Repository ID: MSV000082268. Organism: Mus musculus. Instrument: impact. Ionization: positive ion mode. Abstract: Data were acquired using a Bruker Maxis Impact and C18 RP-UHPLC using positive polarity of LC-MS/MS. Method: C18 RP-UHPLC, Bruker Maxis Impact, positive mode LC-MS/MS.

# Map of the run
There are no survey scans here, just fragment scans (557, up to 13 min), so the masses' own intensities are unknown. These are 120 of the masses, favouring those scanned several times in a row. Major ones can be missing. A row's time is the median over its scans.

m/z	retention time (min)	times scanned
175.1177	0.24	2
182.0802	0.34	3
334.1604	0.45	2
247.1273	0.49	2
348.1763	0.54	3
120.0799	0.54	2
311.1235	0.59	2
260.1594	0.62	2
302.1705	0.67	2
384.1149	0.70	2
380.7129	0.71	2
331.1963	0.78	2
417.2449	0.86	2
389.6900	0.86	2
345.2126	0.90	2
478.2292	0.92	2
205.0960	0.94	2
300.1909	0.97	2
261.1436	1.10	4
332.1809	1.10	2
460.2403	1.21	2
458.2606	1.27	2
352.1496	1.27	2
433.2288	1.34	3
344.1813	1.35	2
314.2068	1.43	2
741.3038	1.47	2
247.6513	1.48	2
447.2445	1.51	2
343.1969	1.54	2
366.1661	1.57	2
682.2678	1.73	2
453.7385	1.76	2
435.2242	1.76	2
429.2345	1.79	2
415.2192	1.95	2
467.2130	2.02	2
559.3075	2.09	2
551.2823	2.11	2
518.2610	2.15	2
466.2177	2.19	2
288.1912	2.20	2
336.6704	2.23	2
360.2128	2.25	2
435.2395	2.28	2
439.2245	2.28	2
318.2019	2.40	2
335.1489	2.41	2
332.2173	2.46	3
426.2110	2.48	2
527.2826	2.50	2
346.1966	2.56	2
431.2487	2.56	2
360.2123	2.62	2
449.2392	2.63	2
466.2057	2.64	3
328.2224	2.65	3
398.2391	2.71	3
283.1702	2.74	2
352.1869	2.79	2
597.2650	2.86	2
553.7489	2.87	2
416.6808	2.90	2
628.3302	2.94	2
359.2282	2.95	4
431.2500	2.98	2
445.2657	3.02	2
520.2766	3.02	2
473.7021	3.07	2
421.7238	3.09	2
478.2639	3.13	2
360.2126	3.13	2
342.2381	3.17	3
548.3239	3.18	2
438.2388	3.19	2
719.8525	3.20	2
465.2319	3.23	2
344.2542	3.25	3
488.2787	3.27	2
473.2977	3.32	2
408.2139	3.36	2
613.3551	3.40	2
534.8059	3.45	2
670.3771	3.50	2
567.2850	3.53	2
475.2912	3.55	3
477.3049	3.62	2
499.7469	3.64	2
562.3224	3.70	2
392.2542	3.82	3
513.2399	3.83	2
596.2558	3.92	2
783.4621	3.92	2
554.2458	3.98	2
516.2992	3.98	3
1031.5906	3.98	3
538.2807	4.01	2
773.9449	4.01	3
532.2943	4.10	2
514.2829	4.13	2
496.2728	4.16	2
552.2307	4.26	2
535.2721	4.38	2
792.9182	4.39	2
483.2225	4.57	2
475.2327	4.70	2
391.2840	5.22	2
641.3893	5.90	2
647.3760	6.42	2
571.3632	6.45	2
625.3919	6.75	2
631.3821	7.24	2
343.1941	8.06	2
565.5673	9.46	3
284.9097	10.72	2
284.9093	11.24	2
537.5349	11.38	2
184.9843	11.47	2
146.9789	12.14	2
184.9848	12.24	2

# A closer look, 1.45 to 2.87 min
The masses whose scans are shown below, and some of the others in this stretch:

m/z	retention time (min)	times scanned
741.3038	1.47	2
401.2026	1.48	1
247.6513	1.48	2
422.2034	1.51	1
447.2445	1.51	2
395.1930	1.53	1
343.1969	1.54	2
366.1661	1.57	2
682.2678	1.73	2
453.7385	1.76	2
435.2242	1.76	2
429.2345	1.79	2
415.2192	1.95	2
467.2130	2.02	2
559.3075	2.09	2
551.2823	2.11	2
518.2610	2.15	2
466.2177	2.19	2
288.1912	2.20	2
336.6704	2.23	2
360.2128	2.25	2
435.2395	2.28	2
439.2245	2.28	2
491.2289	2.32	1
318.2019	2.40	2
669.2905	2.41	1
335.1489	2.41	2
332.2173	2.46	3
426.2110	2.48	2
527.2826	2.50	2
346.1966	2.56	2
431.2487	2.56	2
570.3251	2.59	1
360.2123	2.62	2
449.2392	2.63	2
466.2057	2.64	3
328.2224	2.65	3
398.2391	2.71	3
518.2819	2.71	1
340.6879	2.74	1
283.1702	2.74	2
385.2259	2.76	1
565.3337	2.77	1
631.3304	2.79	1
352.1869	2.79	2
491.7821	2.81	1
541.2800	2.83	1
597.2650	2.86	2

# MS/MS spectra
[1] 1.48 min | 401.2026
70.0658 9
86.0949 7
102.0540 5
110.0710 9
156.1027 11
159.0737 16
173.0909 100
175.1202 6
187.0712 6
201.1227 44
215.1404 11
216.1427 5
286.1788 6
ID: Small ions: 173.0909 C7H13N2O3+, 102.0540 C4H8NO2+. Formula: undetermined. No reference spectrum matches.

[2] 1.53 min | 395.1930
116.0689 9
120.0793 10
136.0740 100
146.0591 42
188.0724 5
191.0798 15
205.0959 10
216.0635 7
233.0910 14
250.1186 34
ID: [M+H]+ of C18H26N4O6; a weak lead is Asn-Tyr-Val, CC(C)C(NC(=O)C(Cc1ccc(O)cc1)NC(=O)C(N)CC(N)=O)C(=O)O or something close to it.
Peak formulas, by exact mass:
- 136.0740 = C8H10NO+
- 146.0591 = C9H8NO+
- 191.0798 = C10H11N2O2+
- 205.0959 = C11H13N2O2+
- 216.0635 = C12H10NO3+
- 233.0910 = C12H13N2O3+

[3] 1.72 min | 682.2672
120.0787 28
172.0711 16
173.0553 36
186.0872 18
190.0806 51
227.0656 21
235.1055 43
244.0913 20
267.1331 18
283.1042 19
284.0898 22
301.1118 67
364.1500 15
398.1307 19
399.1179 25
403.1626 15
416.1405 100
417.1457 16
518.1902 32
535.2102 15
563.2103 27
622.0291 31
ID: Formula: undetermined. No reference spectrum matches.

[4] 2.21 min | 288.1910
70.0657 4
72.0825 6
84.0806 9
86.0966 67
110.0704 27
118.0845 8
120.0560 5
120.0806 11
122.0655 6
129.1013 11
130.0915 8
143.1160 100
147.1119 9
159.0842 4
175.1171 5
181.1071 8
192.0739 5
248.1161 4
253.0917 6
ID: Tentative composition C13H26N3O4+. A better scan would help confirm this.
Peak formulas, by exact mass:
- 84.0806 = C5H10N+
- 86.0966 = C5H12N+
- 110.0704 = C5H8N3+
- 118.0845 = C5H12NO2+
- 129.1013 = C6H13N2O+
- 143.1160 = C7H15N2O+
- 147.1119 = C6H15N2O2+

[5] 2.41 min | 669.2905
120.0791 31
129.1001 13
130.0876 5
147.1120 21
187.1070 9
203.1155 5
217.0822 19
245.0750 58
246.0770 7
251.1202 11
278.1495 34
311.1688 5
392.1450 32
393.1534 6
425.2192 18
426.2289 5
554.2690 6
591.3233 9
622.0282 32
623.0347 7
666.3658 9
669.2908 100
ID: Small ions: 147.1120 C6H15N2O2+. Formula: undetermined. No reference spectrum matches.

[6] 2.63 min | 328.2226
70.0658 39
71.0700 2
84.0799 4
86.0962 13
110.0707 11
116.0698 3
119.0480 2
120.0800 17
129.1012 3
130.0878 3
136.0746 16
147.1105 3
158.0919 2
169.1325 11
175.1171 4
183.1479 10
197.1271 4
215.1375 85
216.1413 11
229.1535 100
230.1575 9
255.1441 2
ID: [M+H]+ of C16H29N3O4; a weak lead is CCC(C)C(NC(=O)C1CCCN1C(=O)C(N)C(C)C)C(=O)O or something close to it.
Possible structures for C16H29N3O4 [M+H]+ (probability):
- 0.32 CCC(C)C(NC(=O)C1CCCN1C(=O)C(N)C(C)C)C(=O)O
- 0.21 Diprotin B, CC(C)CC(NC(=O)C1CCCN1C(=O)C(N)C(C)C)C(=O)O
- 0.04 Ile-Pro-Val, CCC(C)C(N)C(=O)N1CCCC1C(=O)NC(C(=O)O)C(C)C
- 0.43 not listed
Peak formulas, by exact mass:
- 84.0799 = C5H10N+
- 86.0962 = C5H12N+
- 110.0707 = C5H8N3+
- 136.0746 = C8H10NO+
- 169.1325 = C9H17N2O+
- 183.1479 = C10H19N2O+
- 197.1271 = C10H17N2O2+
- 215.1375 = C10H19N2O3+
- 229.1535 = C11H21N2O3+

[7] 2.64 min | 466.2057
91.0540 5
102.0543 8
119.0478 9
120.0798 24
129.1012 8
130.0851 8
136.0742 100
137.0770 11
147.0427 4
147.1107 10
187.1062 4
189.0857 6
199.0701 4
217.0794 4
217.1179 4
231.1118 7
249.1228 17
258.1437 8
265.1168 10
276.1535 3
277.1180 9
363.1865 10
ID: Small ions: 102.0543 C4H8NO2+, 91.0540 C7H7+. Formula: undetermined. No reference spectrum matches.

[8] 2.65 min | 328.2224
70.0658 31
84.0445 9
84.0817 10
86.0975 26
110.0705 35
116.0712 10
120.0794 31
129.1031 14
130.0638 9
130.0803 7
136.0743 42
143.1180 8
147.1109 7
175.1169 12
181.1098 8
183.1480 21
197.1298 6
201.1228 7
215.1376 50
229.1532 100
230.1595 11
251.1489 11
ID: [M+H]+ of C16H29N3O4; a weak lead is CCC(C)C(NC(=O)C1CCCN1C(=O)C(N)C(C)C)C(=O)O or something close to it.
Possible structures for C16H29N3O4 [M+H]+ (probability):
- 0.32 CCC(C)C(NC(=O)C1CCCN1C(=O)C(N)C(C)C)C(=O)O
- 0.21 Diprotin B, CC(C)CC(NC(=O)C1CCCN1C(=O)C(N)C(C)C)C(=O)O
- 0.04 Ile-Pro-Val, CCC(C)C(N)C(=O)N1CCCC1C(=O)NC(C(=O)O)C(C)C
- 0.43 not listed
Peak formulas, by exact mass:
- 84.0445 = C4H6NO+
- 110.0705 = C5H8N3+
- 130.0638 = C9H8N+
- 136.0743 = C8H10NO+
- 147.1109 = C6H15N2O2+
- 183.1480 = C10H19N2O+
- 201.1228 = C9H17N2O3+
- 215.1376 = C10H19N2O3+
- 229.1532 = C11H21N2O3+
- 251.1489 = C14H21NO3+•

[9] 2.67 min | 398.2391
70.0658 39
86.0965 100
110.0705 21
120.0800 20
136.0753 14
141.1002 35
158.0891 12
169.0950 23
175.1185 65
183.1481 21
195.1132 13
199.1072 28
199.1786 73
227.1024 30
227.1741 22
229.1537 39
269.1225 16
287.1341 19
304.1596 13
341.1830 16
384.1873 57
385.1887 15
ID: Small ions: 136.0753 C8H10NO+, 110.0705 C5H8N3+, 86.0965 C5H12N+. Formula: undetermined. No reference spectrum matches.

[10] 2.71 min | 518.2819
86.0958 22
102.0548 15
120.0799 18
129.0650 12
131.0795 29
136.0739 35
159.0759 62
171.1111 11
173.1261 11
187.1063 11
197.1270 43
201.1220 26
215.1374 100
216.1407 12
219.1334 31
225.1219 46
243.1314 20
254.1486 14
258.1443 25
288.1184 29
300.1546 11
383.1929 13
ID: Ion C22H40N5O9+, likely [M+H]+ of C22H39N5O9; structure open.
Peak formulas, by exact mass:
- 86.0958 = C5H12N+
- 102.0548 = C4H8NO2+
- 129.0650 = C5H9N2O2+
- 136.0739 = C8H10NO+
- 159.0759 = C6H11N2O3+
- 171.1111 = C8H15N2O2+
- 187.1063 = C8H15N2O3+
- 197.1270 = C10H17N2O2+
- 201.1220 = C9H17N2O3+
- 215.1374 = C10H19N2O3+
- 219.1334 = C9H19N2O4+
- 225.1219 = C11H17N2O3+
- 243.1314 = C11H19N2O4+
- 254.1486 = C12H20N3O3+

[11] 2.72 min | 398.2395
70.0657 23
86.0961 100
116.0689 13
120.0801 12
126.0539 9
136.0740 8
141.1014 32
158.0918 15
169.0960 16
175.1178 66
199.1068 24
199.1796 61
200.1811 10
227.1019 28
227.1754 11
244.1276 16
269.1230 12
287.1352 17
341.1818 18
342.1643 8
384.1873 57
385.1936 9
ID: Small ions: 141.1014 C7H13N2O+, 86.0961 C5H12N+. Formula: undetermined. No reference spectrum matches.

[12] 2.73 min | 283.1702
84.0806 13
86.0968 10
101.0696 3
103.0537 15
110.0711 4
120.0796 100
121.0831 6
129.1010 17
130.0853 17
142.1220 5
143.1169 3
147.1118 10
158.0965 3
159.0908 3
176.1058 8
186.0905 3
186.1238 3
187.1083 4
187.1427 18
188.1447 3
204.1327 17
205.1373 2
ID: Small ions: 103.0537 C8H7+, 84.0806 C5H10N+. Formula: undetermined. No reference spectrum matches.

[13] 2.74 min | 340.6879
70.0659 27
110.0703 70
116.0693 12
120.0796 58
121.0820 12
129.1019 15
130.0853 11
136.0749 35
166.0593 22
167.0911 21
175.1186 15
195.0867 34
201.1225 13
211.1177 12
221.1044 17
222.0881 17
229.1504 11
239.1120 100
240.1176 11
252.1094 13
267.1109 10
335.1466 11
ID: Small ions: 136.0749 C8H10NO+, 129.1019 C6H13N2O+, 116.0693 C5H10NO2+, 110.0703 C5H8N3+. Formula: undetermined. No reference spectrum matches.

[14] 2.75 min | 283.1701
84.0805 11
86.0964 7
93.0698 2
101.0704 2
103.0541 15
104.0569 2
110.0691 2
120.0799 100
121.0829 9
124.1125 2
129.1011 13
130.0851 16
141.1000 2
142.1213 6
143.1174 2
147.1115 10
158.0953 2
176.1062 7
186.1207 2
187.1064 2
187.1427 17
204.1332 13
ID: Small ions: 103.0541 C8H7+, 86.0964 C5H12N+. Formula: undetermined. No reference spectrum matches.

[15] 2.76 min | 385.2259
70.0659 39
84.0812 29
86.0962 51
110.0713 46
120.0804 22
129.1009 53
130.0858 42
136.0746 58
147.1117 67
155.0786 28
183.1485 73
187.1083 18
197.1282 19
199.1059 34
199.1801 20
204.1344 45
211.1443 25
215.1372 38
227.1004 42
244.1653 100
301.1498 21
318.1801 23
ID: Small ions: 147.1117 C6H15N2O2+, 130.0858 C6H12NO2+, 86.0962 C5H12N+. Formula: undetermined. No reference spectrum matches.

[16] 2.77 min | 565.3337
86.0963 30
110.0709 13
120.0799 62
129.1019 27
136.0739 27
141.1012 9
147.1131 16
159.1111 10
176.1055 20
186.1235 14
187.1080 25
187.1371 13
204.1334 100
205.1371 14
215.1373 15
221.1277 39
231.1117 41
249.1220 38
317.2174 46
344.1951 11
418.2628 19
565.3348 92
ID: Small ions: 129.1019 C6H13N2O+, 86.0963 C5H12N+. Formula: undetermined. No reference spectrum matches.

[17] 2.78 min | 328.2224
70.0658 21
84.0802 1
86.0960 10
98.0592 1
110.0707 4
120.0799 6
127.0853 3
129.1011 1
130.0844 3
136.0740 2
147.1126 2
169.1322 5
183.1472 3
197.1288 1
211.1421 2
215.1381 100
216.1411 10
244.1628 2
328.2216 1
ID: Ion C16H30N3O4+, likely [M+H]+ of C16H29N3O4; structure open.
Possible structures for C16H29N3O4 [M+H]+ (probability):
- 0.27 Leu-Pro-Val, CC(C)CC(N)C(=O)N1CCCC1C(=O)NC(C(=O)O)C(C)C
- 0.23 Ile-Pro-Val, CCC(C)C(N)C(=O)N1CCCC1C(=O)NC(C(=O)O)C(C)C
- 0.50 not listed
Peak formulas, by exact mass:
- 86.0960 = C5H12N+
- 110.0707 = C5H8N3+
- 169.1322 = C9H17N2O+
- 215.1381 = C10H19N2O3+
- 328.2216 = C16H30N3O4+ precursor

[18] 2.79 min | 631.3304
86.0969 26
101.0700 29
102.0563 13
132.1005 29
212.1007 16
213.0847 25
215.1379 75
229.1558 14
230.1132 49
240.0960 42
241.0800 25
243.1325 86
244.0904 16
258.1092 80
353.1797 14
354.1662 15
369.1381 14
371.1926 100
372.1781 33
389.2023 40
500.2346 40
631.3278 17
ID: Small ions: 101.0700 C4H9N2O+. Formula: undetermined. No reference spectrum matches.

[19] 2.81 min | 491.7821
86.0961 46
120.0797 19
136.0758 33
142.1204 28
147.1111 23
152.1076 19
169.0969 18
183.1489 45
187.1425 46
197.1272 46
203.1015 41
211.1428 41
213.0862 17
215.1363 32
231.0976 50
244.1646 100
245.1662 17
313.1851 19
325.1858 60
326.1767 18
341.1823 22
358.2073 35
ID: Small ions: 147.1111 C6H15N2O2+, 86.0961 C5H12N+. Formula: undetermined. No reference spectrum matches.

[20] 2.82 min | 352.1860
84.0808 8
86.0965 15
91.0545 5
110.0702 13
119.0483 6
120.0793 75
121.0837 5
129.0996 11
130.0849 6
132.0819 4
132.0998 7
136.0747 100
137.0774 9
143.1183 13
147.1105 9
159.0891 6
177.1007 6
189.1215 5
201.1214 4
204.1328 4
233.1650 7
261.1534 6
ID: Ion C17H26N3O5+, likely [M+H]+ of C17H25N3O5; structure open.
Peak formulas, by exact mass:
- 84.0808 = C5H10N+
- 86.0965 = C5H12N+
- 91.0545 = C7H7+
- 110.0702 = C5H8N3+
- 119.0483 = C8H7O+
- 130.0849 = C6H12NO2+
- 136.0747 = C8H10NO+
- 177.1007 = C10H13N2O+
- 189.1215 = C8H17N2O3+
- 201.1214 = C9H17N2O3+
- 204.1328 = C8H18N3O3+

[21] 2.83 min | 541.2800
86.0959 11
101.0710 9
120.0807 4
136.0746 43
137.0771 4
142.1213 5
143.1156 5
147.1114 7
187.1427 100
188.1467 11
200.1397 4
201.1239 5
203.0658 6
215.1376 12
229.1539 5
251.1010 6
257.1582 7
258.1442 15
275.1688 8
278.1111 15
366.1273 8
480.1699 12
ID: Small ions: 147.1114 C6H15N2O2+, 101.0710 C4H9N2O+, 86.0959 C5H12N+. Formula: undetermined. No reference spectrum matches.

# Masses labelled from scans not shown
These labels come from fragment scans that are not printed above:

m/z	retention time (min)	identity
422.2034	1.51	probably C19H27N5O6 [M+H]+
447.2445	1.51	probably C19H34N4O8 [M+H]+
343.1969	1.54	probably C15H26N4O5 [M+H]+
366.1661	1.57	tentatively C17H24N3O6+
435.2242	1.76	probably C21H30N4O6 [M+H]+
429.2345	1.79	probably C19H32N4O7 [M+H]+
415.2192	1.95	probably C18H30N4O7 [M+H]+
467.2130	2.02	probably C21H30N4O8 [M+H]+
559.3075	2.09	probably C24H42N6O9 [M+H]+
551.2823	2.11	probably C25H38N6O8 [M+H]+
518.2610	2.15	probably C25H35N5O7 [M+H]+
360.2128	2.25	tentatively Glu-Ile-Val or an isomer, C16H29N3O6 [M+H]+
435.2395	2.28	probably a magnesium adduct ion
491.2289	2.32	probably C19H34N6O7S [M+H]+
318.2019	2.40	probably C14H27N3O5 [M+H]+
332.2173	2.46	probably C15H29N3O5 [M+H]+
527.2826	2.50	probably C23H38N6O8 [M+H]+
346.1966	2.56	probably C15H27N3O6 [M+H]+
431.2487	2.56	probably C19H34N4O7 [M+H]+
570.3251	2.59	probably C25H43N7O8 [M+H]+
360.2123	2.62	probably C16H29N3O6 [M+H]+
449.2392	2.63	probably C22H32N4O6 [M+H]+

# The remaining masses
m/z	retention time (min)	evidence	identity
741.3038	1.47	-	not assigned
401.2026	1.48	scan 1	not assigned
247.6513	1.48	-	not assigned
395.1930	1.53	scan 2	tentatively Asn-Tyr-Val or an isomer, C18H26N4O6 [M+H]+
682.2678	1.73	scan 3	not assigned
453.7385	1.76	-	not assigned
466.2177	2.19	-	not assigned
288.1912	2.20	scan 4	tentatively C13H26N3O4+
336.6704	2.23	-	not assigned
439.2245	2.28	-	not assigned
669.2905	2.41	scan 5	not assigned
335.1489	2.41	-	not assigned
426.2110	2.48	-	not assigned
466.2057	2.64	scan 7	not assigned
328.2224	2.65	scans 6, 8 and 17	tentatively CCC(C)C(NC(=O)C1CCCN1C(=O)C(N)C(C)C)C(=O)O or an isomer, C16H29N3O4 [M+H]+
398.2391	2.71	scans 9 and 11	not assigned
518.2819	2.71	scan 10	probably C22H39N5O9 [M+H]+
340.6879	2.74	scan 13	not assigned
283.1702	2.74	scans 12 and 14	not assigned
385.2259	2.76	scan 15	not assigned
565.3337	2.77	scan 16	not assigned
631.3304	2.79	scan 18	not assigned
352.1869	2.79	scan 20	probably C17H25N3O5 [M+H]+
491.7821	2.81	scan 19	not assigned
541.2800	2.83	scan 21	not assigned
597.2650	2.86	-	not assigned